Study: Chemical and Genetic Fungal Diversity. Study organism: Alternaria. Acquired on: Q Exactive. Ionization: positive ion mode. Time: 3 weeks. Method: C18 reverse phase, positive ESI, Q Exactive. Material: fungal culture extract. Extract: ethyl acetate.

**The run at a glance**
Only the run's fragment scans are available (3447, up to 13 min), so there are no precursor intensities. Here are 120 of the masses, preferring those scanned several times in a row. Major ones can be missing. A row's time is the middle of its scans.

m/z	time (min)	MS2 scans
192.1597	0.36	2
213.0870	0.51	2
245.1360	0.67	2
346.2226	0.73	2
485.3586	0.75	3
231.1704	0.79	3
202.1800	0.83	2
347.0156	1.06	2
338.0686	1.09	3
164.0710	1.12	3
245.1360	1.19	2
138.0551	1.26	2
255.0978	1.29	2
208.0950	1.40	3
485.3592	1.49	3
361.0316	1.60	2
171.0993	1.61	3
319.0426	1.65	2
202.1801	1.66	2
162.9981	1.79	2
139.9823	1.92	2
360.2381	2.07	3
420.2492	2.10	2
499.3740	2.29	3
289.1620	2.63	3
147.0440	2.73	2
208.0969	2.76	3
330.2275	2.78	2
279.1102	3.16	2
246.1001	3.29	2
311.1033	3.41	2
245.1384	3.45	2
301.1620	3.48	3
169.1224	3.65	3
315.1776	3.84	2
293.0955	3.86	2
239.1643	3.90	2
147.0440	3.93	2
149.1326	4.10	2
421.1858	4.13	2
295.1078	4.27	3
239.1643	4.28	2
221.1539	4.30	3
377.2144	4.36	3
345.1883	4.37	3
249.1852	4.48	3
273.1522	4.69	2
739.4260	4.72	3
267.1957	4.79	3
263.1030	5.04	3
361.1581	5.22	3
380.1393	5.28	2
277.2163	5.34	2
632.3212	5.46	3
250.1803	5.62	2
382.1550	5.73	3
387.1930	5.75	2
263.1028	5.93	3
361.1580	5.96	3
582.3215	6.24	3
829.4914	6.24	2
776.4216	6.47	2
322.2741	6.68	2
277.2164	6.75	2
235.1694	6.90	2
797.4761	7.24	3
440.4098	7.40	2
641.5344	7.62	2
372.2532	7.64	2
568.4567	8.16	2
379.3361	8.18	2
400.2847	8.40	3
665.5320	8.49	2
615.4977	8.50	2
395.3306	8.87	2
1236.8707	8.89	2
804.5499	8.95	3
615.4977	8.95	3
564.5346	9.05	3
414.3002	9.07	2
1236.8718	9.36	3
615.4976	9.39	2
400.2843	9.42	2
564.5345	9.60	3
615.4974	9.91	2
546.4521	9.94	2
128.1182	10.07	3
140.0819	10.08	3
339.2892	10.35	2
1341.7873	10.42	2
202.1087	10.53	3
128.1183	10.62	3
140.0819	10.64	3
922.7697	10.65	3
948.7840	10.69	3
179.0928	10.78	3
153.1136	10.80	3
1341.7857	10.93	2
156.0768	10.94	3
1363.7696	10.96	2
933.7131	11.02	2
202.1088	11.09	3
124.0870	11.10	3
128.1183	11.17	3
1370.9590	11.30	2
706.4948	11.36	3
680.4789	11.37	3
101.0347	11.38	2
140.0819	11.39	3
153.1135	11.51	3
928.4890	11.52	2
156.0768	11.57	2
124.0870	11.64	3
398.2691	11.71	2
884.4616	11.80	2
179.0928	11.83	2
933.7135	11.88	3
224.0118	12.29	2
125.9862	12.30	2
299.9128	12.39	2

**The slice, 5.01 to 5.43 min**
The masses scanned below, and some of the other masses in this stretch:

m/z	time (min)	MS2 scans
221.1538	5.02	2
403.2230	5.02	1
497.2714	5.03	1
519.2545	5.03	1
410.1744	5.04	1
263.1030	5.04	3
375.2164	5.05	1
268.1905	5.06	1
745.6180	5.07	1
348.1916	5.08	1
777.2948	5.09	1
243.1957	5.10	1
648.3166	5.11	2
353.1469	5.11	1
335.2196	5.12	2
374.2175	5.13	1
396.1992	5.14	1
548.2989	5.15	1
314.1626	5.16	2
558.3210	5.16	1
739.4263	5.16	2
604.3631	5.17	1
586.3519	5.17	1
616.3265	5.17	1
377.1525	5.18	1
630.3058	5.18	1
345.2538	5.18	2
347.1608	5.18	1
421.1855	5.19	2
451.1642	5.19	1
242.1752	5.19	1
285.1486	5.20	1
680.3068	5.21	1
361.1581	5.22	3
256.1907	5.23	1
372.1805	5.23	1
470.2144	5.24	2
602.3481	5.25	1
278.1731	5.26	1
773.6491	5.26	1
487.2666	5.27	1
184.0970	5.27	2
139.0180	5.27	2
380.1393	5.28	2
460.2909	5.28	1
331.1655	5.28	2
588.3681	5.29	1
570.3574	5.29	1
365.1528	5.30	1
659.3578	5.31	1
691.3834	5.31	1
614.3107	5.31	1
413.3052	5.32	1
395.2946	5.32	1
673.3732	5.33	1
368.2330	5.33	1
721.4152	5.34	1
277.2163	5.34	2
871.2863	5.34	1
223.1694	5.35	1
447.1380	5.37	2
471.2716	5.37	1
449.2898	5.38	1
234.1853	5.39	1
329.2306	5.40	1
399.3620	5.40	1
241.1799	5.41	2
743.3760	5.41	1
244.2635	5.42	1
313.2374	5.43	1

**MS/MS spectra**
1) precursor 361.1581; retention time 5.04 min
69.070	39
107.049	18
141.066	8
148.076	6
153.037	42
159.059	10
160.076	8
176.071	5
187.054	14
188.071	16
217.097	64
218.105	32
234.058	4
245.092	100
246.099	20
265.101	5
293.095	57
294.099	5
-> Putatively Fusaperazine E (C19H24N2O3S, [M+H]+): CSC1C(=O)N(C)C(=Cc2ccc(OCC=C(C)C)cc2)C(=O)N1C Isomers are not excluded.
Peak formulas, by exact mass: 69.070 C5H9+ from *CC=C(C)C; 107.049 C7H7O+; 141.066 C6H9N2O2+; 148.076 C9H10NO+; 153.037 C8H9OS+; 159.059 C6H11N2OS+; 160.076 C10H10NO+; 176.071 C10H10NO2+; 188.071 C11H10NO2+; 217.097 C12H13N2O2+; 218.105 C12H14N2O2+•; 234.058 C12H12NO2S+; 245.092 C13H13N2O3+; 265.101 C13H17N2O2S+ (C6H8O lost); 293.095 C14H17N2O3S+ from *Oc1ccc(C=C2C(=O)N(C)C(SC)C(=O)N2C)cc1

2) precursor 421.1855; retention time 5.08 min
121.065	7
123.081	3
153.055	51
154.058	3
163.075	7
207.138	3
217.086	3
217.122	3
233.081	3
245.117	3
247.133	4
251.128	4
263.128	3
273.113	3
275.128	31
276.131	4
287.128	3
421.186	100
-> Ion C22H29O8+, likely [M+H]+ of C22H28O8; structure open. Confidence 0.99.
Structure candidates for C22H28O8 [M+H]+, most likely first: Emerone A, Cc1oc(=O)c2c(c1C)OC1(C)C(O)C(=O)C3(O)C(C)(C)C(=O)CC3(O)C(C)C1C2, p=0.14; Aspertetranone C, Cc1oc(=O)c2c(c1C)OC1(C)C(C2)C(C)C2(O)CC(=O)C(C)(C)C(=O)C2(O)C1O, p=0.09; other, p=0.77
Peak formulas, by exact mass: 121.065 C8H9O+; 123.081 C8H11O+; 153.055 C8H9O3+; 163.075 C10H11O2+; 207.138 C13H19O2+; 217.086 C13H13O3+; 217.122 C14H17O2+; 233.081 C13H13O4+; 245.117 C15H17O3+; 247.133 C15H19O3+; 251.128 C14H19O4+; 263.128 C15H19O4+; 273.113 C16H17O4+; 275.128 C16H19O4+; 287.128 C17H19O4+; 421.186 C22H29O8+ (precursor)

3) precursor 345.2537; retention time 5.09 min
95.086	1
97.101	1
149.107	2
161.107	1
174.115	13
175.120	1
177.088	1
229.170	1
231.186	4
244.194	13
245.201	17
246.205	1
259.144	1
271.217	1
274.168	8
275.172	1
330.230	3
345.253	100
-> Ion C21H33N2O2+, likely [M+H]+ of C21H32N2O2; structure open. Confidence 0.76.
Peak formulas, by exact mass: 95.086 C7H11+; 97.101 C7H13+; 149.107 C9H13N2+; 161.107 C10H13N2+; 174.115 C11H14N2+•; 229.170 C15H21N2+; 231.186 C15H23N2+; 244.194 C16H24N2+•; 245.201 C16H25N2+; 259.144 C15H19N2O2+ (C6H14 lost); 271.217 C18H27N2+ (C3H6O2 lost); 274.168 C16H22N2O2+•; 330.230 C20H30N2O2+•; 345.253 C21H33N2O2+ (precursor)

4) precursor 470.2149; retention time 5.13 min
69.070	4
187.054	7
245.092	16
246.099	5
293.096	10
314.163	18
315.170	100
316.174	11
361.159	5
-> Tentative composition C24H33NNaO7+. Another ion of the same compound would help confirm this.

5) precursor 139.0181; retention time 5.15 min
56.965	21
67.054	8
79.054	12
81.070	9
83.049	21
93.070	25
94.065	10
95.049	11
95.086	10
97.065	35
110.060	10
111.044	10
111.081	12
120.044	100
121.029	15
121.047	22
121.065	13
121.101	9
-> Likely calcium adduct ion: CaC4H7N2O+. A better scan would help confirm this. Confidence 0.77.

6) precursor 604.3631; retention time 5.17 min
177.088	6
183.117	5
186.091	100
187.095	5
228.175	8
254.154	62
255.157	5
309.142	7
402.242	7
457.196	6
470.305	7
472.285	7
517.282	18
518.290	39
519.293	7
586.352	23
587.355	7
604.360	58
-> Ion C37H50NO6+, likely [M+H]+ of C37H49NO6; structure open. Confidence 0.82.
Peak formulas, by exact mass: 183.117 C14H15+; 186.091 C12H12NO+; 228.175 C16H22N+; 254.154 C17H20NO+; 402.242 C27H32NO2+; 470.305 C32H40NO2+; 472.285 C31H38NO3+; 517.282 C32H39NO5+•; 518.290 C32H40NO5+ (C5H10O lost); 586.352 C37H48NO5+ (H2O lost); 604.360 C37H50NO6+ (precursor)

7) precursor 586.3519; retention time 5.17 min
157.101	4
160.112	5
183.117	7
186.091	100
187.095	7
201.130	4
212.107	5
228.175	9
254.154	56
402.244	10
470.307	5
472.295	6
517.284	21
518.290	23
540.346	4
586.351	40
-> Comes out with scan 6, and the two masses fit one molecule, C37H49NO6, as [M+H]+ there and [M+H-H2O]+ here. The ion is then C37H48NO5+.
Peak formulas, by exact mass: 157.101 C12H13+; 160.112 C11H14N+; 183.117 C14H15+; 186.091 C12H12NO+; 212.107 C14H14NO+; 228.175 C16H22N+; 254.154 C17H20NO+; 402.244 C27H32NO2+; 470.307 C32H40NO2+; 517.284 C32H39NO5+•; 518.290 C32H40NO5+ (C5H8 lost); 540.346 C36H46NO3+ (CH2O2 lost); 586.351 C37H48NO5+ (precursor)

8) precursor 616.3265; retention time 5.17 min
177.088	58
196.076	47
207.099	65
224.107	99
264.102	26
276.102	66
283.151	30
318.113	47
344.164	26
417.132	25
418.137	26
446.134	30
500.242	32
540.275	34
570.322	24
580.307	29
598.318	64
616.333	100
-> Ranked ion formulas (unconfirmed): C35H47NNaO7+, score 0.14. Mass differences fit CH2O2 to 570.322.

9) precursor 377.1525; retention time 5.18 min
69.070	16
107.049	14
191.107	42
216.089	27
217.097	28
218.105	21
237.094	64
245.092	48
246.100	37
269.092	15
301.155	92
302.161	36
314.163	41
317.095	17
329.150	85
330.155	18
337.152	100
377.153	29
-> Reads as metal adduct ion. Confidence 0.58.

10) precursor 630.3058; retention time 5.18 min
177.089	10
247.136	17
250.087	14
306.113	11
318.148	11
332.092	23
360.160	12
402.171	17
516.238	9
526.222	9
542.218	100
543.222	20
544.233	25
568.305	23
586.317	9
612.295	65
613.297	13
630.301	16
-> Tentative composition C37H44NO8+. Confidence 0.56.
Peak formulas, by exact mass: 247.136 C18H17N+•; 250.087 C16H12NO2+; 306.113 C19H16NO3+; 332.092 C20H14NO4+; 360.160 C23H22NO3+; 402.171 C25H24NO4+; 516.238 C31H34NO6+; 526.222 C32H32NO6+; 542.218 C32H32NO7+ (C5H12O lost); 544.233 C32H34NO7+ (C5H10O lost); 568.305 C36H42NO5+ (CH2O3 lost); 586.317 C36H44NO6+ (CO2 lost); 612.295 C37H42NO7+ (H2O lost); 630.301 C37H44NO8+ (precursor)

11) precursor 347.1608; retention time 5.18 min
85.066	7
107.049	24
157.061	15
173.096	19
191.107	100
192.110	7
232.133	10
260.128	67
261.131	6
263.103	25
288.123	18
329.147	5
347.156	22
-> Ion C18H23N2O5+, likely [M+H]+ of C18H22N2O5; structure open. Confidence 0.98.
Peak formulas, by exact mass: 107.049 C7H7O+; 157.061 C6H9N2O3+; 173.096 C12H13O+; 191.107 C12H15O2+; 232.133 C14H18NO2+; 260.128 C15H18NO3+ (C3H5NO2 lost); 263.103 C13H15N2O4+ (C5H8O lost); 288.123 C16H18NO4+ (C2H5NO lost); 347.156 C18H23N2O5+ (precursor)

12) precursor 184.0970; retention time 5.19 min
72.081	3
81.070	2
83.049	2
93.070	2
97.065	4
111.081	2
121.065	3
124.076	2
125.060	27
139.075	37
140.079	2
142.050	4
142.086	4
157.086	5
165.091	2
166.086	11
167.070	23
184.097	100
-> Ion C9H14NO3+, likely [M+H]+ of C9H13NO3; structure open. Confidence 0.92.
Structure candidates for C9H13NO3 [M+H]+, most likely first: 3-Aipta, CC(=O)C1=C(O)C(C(C)C)NC1=O, p=0.15; other, p=0.85
Peak formulas, by exact mass: 72.081 C4H10N+; 81.070 C6H9+; 83.049 C5H7O+; 93.070 C7H9+ (C2H5NO3 lost); 97.065 C6H9O+ (C3H5NO2 lost); 111.081 C7H11O+ (C2H3NO2 lost); 121.065 C8H9O+ (CH5NO2 lost); 124.076 C7H10NO+ (C2H4O2 lost); 125.060 C7H9O2+ (C2H5NO lost); 139.075 C8H11O2+ (CH3NO lost); 142.050 C6H8NO3+ (C3H6 lost); 142.086 C7H12NO2+ (C2H2O lost); 157.086 C8H13O3+ (HCN lost); 166.086 C9H12NO2+ (H2O lost); 167.070 C9H11O3+ (NH3 lost); 184.097 C9H14NO3+ (precursor)

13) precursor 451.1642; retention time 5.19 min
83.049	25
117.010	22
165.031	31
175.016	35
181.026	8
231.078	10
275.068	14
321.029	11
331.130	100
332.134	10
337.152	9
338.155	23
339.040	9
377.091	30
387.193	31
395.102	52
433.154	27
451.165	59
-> Tentative composition C19H33O8P2+. Confidence 0.61.
Peak formulas, by exact mass: 83.049 C5H7O+; 165.031 C5H10O4P+; 175.016 C6H8O4P+; 181.026 C5H10O5P+; 231.078 C10H16O4P+; 321.029 C11H15O7P2+; 339.040 C11H17O8P2+; 377.091 C15H23O7P2+ (C4H10O lost); 395.102 C15H25O8P2+ (C4H8 lost); 433.154 C19H31O7P2+ (H2O lost); 451.165 C19H33O8P2+ (precursor)

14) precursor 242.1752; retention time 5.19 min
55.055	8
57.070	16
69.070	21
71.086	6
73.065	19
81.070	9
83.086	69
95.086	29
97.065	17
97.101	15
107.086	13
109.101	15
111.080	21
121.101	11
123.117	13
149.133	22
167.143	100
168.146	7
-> Composition C13H24NO3+; not identified further. Confidence 1.00.
Peak formulas, by exact mass: 55.055 C4H7+; 57.070 C4H9+; 69.070 C5H9+; 71.086 C5H11+; 73.065 C4H9O+; 81.070 C6H9+; 83.086 C6H11+; 95.086 C7H11+; 97.065 C6H9O+; 97.101 C7H13+; 107.086 C8H11+; 109.101 C8H13+; 111.080 C7H11O+; 121.101 C9H13+; 123.117 C9H15+; 149.133 C11H17+ (C2H7NO3 lost); 167.143 C11H19O+ (C2H5NO2 lost)

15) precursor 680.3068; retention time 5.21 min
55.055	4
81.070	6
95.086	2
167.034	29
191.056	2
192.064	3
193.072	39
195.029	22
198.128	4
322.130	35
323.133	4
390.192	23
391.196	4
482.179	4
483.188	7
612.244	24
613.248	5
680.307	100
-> Mass differences fit C5H8 to 612.244. Low-mass fragments fit 95.086 C7H11+, 81.070 C6H9+, 55.055 C4H7+.

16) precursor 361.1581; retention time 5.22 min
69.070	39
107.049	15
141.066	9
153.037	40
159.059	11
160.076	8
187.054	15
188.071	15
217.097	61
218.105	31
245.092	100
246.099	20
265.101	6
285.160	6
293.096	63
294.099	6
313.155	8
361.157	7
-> Neutral formula C19H24N2O3S ([M+H]+); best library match Fusaperazine E, SMILES CSC1C(=O)N(C)C(=Cc2ccc(OCC=C(C)C)cc2)C(=O)N1C. No standard was run, so an isomer is possible.
Peak formulas, by exact mass: 69.070 C5H9+ from *CC=C(C)C; 107.049 C7H7O+; 141.066 C6H9N2O2+; 153.037 C8H9OS+; 159.059 C6H11N2OS+; 160.076 C10H10NO+; 188.071 C11H10NO2+; 217.097 C12H13N2O2+; 218.105 C12H14N2O2+•; 245.092 C13H13N2O3+; 265.101 C13H17N2O2S+ (C6H8O lost); 293.096 C14H17N2O3S+ from *Oc1ccc(C=C2C(=O)N(C)C(SC)C(=O)N2C)cc1; 361.157 C19H25N2O3S+ (precursor)

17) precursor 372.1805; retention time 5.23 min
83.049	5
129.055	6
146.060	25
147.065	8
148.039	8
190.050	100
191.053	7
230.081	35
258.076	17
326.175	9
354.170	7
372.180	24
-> Ion C21H26NO5+, likely [M+H]+ of C21H25NO5; structure open. Confidence 0.83.
Peak formulas, by exact mass: 83.049 C5H7O+; 129.055 C6H9O3+; 146.060 C9H8NO+; 148.039 C8H6NO2+; 190.050 C10H8NO3+; 230.081 C13H12NO3+; 258.076 C14H12NO4+; 326.175 C20H24NO3+ (CH2O2 lost); 354.170 C21H24NO4+ (H2O lost); 372.180 C21H26NO5+ (precursor)

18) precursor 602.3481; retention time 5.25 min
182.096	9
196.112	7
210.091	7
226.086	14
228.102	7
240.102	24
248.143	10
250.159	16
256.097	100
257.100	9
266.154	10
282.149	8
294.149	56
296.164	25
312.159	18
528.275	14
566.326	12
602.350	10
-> Ranked ion formulas (unconfirmed): C37H48NO6+, score 0.89. Under C37H48NO6+: peaks explained: 566.326 C37H44NO4+, 528.275 C33H38NO5+, 312.159 C19H22NO3+, 296.164 C19H22NO2+, 294.149 C19H20NO2+, 282.149 C18H20NO2+, 266.154 C18H20NO+, 256.097 C15H14NO3+, 250.159 C18H20N+, 248.143 C18H18N+, 240.102 C15H14NO2+, 228.102 C14H14NO2+, 226.086 C14H12NO2+, 210.091 C14H12NO+, 196.112 C14H14N+, 182.096 C13H12N+. Mass differences fit 2 H2O to 566.326.

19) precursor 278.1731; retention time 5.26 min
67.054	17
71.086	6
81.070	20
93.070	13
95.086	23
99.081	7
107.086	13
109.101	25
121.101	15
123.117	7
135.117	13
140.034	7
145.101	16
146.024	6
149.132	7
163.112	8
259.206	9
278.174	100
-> Low-mass fragments fit 149.132 C11H17+, 140.034 C6H6NO3+, 135.117 C10H15+, 123.117 C9H15+, 121.101 C9H13+, 109.101 C8H13+, 107.086 C8H11+, 99.081 C6H11O+, 95.086 C7H11+, 93.070 C7H9+, 81.070 C6H9+, 71.086 C5H11+, 67.054 C5H7+.

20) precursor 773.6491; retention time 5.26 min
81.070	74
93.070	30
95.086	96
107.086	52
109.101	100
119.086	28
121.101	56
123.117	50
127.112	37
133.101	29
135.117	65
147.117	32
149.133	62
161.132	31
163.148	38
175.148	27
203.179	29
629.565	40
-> Low-mass fragments fit 163.148 C12H19+, 161.132 C12H17+, 149.133 C11H17+, 147.117 C11H15+, 135.117 C10H15+, 133.101 C10H13+, 127.112 C8H15O+, 123.117 C9H15+, 121.101 C9H13+, 119.086 C9H11+, 109.101 C8H13+, 107.086 C8H11+, 95.086 C7H11+, 93.070 C7H9+, 81.070 C6H9+.

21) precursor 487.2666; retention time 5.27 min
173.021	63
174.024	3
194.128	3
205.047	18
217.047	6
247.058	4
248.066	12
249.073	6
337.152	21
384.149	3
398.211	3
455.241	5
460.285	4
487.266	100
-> Tentative composition C26H40NaO7+. Confidence 0.71.
Peak formulas, by exact mass: 173.021 C8H6NaO3+; 205.047 C9H10NaO4+; 217.047 C10H10NaO4+; 247.058 C11H12NaO5+; 248.066 C11H13NaO5+•; 249.073 C11H14NaO5+; 455.241 C25H36NaO6+ (CH4O lost); 487.266 C26H40NaO7+ (precursor)

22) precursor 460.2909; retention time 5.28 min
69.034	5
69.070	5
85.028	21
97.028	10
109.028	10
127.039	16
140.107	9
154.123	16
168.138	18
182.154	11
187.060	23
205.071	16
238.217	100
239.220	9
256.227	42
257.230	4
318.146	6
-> Tentative composition C23H42NO8+. Confidence 0.59.
Peak formulas, by exact mass: 69.034 C4H5O+; 69.070 C5H9+; 85.028 C4H5O2+; 97.028 C5H5O2+; 109.028 C6H5O2+; 127.039 C6H7O3+; 140.107 C8H14NO+; 154.123 C9H16NO+; 168.138 C10H18NO+; 182.154 C11H20NO+; 187.060 C8H11O5+; 205.071 C8H13O6+; 238.217 C15H28NO+; 256.227 C15H30NO2+

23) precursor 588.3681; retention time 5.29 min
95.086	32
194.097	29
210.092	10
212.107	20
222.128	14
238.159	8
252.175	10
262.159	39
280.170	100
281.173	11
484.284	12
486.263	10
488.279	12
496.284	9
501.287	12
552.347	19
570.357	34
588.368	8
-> Ion C37H50NO5+, likely [M+H]+ of C37H49NO5; structure open. Confidence 0.95.
Peak formulas, by exact mass: 95.086 C7H11+; 194.097 C14H12N+; 210.092 C14H12NO+; 212.107 C14H14NO+; 222.128 C16H16N+; 238.159 C17H20N+; 252.175 C18H22N+; 262.159 C19H20N+; 280.170 C19H22NO+; 484.284 C32H38NO3+; 486.263 C31H36NO4+; 488.279 C31H38NO4+; 501.287 C32H39NO4+•; 552.347 C37H46NO3+ (2 H2O lost); 570.357 C37H48NO4+ (H2O lost); 588.368 C37H50NO5+ (precursor)

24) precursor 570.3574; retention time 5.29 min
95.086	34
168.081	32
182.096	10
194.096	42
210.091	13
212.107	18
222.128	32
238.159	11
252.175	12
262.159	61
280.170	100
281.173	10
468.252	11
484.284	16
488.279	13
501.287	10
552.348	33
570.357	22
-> Comes out with scan 23, and the two masses fit one molecule, C37H49NO5, as [M+H]+ there and [M+H-H2O]+ here. The ion is then C37H48NO4+.
Peak formulas, by exact mass: 95.086 C7H11+; 168.081 C12H10N+; 182.096 C13H12N+; 194.096 C14H12N+; 210.091 C14H12NO+; 212.107 C14H14NO+; 222.128 C16H16N+; 238.159 C17H20N+; 252.175 C18H22N+; 262.159 C19H20N+; 280.170 C19H22NO+; 468.252 C31H34NO3+; 484.284 C32H38NO3+ (C5H10O lost); 488.279 C31H38NO4+ (C6H10 lost); 552.348 C37H46NO3+ (H2O lost); 570.357 C37H48NO4+ (precursor)

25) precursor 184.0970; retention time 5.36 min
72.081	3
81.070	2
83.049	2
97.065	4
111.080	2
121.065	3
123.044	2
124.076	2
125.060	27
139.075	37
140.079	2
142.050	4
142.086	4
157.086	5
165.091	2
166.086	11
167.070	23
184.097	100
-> Ion C9H14NO3+, likely [M+H]+ of C9H13NO3; structure open. Confidence 0.92.
Structure candidates for C9H13NO3 [M+H]+, most likely first: 3-Aipta, CC(=O)C1=C(O)C(C(C)C)NC1=O, p=0.15; other, p=0.85
Peak formulas, by exact mass: 72.081 C4H10N+; 81.070 C6H9+; 83.049 C5H7O+; 97.065 C6H9O+ (C3H5NO2 lost); 111.080 C7H11O+ (C2H3NO2 lost); 121.065 C8H9O+ (CH5NO2 lost); 123.044 C7H7O2+ (C2H7NO lost); 124.076 C7H10NO+ (C2H4O2 lost); 125.060 C7H9O2+ (C2H5NO lost); 139.075 C8H11O2+ (CH3NO lost); 142.050 C6H8NO3+ (C3H6 lost); 142.086 C7H12NO2+ (C2H2O lost); 157.086 C8H13O3+ (HCN lost); 166.086 C9H12NO2+ (H2O lost); 167.070 C9H11O3+ (NH3 lost); 184.097 C9H14NO3+ (precursor)

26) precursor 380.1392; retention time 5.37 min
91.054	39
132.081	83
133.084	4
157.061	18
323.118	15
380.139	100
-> [M+H]+ of C24H17N3O2, probably Benzomalvin B, CN1C(=O)c2ccccc2-n2c(nc3ccccc3c2=O)C1=Cc1ccccc1. Confidence 0.71.
Structure candidates for C24H17N3O2 [M+H]+, most likely first: Benzomalvin B, CN1C(=O)c2ccccc2-n2c(nc3ccccc3c2=O)C1=Cc1ccccc1, p=0.71; other, p=0.29
Peak formulas, by exact mass: 91.054 C7H7+ benzyl/tropylium; 132.081 C9H10N+; 323.118 C22H15N2O+ (C2H3NO lost); 380.139 C24H18N3O2+ (precursor)

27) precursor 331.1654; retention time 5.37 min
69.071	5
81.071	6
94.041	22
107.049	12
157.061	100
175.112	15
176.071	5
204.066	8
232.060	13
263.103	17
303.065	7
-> [M+H]+ of C18H22N2O4; best candidate, uncertain: Saroclazine C, CC(C)=CCOc1ccc(CC2C(=O)N(C)C(=O)C(=O)N2C)cc1. Confidence 0.53.
Structure candidates for C18H22N2O4 [M+H]+, most likely first: Saroclazine C, CC(C)=CCOc1ccc(CC2C(=O)N(C)C(=O)C(=O)N2C)cc1, p=0.53; other, p=0.47
Peak formulas, by exact mass: 69.071 C5H9+; 81.071 C6H9+; 94.041 C6H6O+•; 107.049 C7H7O+; 157.061 C6H9N2O3+; 175.112 C12H15O+; 176.071 C10H10NO2+; 204.066 C11H10NO3+; 232.060 C12H10NO4+ (C6H13N lost); 263.103 C13H15N2O4+ (C5H8 lost)

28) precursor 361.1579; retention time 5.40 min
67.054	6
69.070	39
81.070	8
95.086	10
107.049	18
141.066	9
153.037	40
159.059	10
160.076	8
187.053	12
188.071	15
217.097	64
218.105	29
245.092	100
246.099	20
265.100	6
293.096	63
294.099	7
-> C19H24N2O3S, seen as [M+H]+. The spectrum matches Fusaperazine E, CSC1C(=O)N(C)C(=Cc2ccc(OCC=C(C)C)cc2)C(=O)N1C (MSI level 2). Stereochemistry is not determined.
Peak formulas, by exact mass: 69.070 C5H9+ from *CC=C(C)C; 107.049 C7H7O+; 141.066 C6H9N2O2+; 153.037 C8H9OS+; 159.059 C6H11N2OS+; 160.076 C10H10NO+; 188.071 C11H10NO2+; 217.097 C12H13N2O2+; 218.105 C12H14N2O2+•; 245.092 C13H13N2O3+; 265.100 C13H17N2O2S+ (C6H8O lost); 293.096 C14H17N2O3S+ from *Oc1ccc(C=C2C(=O)N(C)C(SC)C(=O)N2C)cc1

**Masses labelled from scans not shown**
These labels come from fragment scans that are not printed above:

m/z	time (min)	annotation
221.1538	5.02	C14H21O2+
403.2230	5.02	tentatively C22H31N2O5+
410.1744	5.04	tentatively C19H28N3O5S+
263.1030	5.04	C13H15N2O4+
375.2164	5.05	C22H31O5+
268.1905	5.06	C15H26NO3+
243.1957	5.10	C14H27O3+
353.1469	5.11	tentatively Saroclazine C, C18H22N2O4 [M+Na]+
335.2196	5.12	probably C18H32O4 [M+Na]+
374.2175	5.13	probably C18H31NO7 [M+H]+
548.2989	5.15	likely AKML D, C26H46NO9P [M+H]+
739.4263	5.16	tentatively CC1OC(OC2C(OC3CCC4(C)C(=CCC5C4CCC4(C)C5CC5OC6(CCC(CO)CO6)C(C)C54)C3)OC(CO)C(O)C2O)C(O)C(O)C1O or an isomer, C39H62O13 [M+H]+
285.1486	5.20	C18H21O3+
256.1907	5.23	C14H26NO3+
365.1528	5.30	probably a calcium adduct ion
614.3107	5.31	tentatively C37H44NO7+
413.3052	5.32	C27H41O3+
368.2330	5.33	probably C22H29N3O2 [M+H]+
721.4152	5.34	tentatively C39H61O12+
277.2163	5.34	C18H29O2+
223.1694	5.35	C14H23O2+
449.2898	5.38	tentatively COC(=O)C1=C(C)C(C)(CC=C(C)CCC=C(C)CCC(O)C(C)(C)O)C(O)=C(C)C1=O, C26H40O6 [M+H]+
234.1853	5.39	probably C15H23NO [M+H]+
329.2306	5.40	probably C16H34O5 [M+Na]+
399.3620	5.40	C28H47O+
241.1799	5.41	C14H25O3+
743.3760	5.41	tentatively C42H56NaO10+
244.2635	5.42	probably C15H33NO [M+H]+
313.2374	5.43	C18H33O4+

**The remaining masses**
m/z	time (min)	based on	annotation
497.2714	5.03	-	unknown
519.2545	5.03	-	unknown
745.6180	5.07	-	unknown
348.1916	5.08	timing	probably [M+NH4]+ of the molecule that gives 353.1469 (tentatively Saroclazine C)
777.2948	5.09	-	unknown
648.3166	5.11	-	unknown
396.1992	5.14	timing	probably [M+Na]+ of the molecule that gives 374.2175 (C18H31NO7)
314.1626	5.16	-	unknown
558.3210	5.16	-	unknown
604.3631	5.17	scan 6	probably C37H49NO6 [M+H]+
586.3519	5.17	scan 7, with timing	probably [M+H-H2O]+ of the molecule that gives 604.3631 (C37H49NO6)
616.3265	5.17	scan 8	unknown
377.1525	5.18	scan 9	probably a metal adduct ion
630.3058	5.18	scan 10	tentatively C37H44NO8+
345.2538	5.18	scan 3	probably C21H32N2O2 [M+H]+
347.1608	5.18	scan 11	probably C18H22N2O5 [M+H]+
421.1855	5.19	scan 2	probably C22H28O8 [M+H]+
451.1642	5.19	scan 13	tentatively C19H33O8P2+
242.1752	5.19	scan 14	C13H24NO3+
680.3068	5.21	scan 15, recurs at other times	unknown (perhaps background, or a peak's tail)
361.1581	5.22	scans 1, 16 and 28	putatively Fusaperazine E, C19H24N2O3S [M+H]+
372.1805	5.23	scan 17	probably C21H25NO5 [M+H]+
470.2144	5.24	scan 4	tentatively C24H33NNaO7+
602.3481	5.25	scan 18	unknown
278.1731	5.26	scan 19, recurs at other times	unknown (perhaps background, or a peak's tail)
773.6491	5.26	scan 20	unknown
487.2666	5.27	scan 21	tentatively C26H40NaO7+
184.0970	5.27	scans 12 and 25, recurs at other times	probably C9H13NO3 [M+H]+ (perhaps background, or a peak's tail)
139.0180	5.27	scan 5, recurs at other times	probably a calcium adduct ion (perhaps background, or a peak's tail)
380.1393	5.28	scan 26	likely Benzomalvin B, C24H17N3O2 [M+H]+
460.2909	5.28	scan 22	tentatively C23H42NO8+
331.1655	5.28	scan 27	tentatively Saroclazine C, C18H22N2O4 [M+H]+
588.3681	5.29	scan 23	probably C37H49NO5 [M+H]+
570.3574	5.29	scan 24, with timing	probably [M+H-H2O]+ of the molecule that gives 588.3681 (C37H49NO5)
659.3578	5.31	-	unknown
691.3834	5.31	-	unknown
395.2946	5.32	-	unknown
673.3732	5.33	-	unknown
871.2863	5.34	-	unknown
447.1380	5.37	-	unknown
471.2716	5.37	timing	probably [M+Na]+ of the molecule that gives 449.2898 (C26H40O6)

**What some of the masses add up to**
- At 5.11 min, 2 masses probably come from one molecule, tentatively Saroclazine C (C18H22N2O4): 353.1469 [M+Na]+ and 348.1916 [M+NH4]+.
- At 5.13 min, 2 masses probably come from one molecule, C18H31NO7: 374.2175 [M+H]+ and 396.1992 [M+Na]+.
- At 5.17 min, 2 masses probably come from one molecule, C37H49NO6: 604.3631 [M+H]+ and 586.3519 [M+H-H2O]+.
- At 5.29 min, 2 masses probably come from one molecule, C37H49NO5: 588.3681 [M+H]+ and 570.3574 [M+H-H2O]+.
- At 5.38 min, 2 masses probably come from one molecule, tentatively COC(=O)C1=C(C)C(C)(CC=C(C)CCC=C(C)CCC(O)C(C)(C)O)C(O)=C(C)C1=O (C26H40O6): 449.2898 [M+H]+ and 471.2716 [M+Na]+.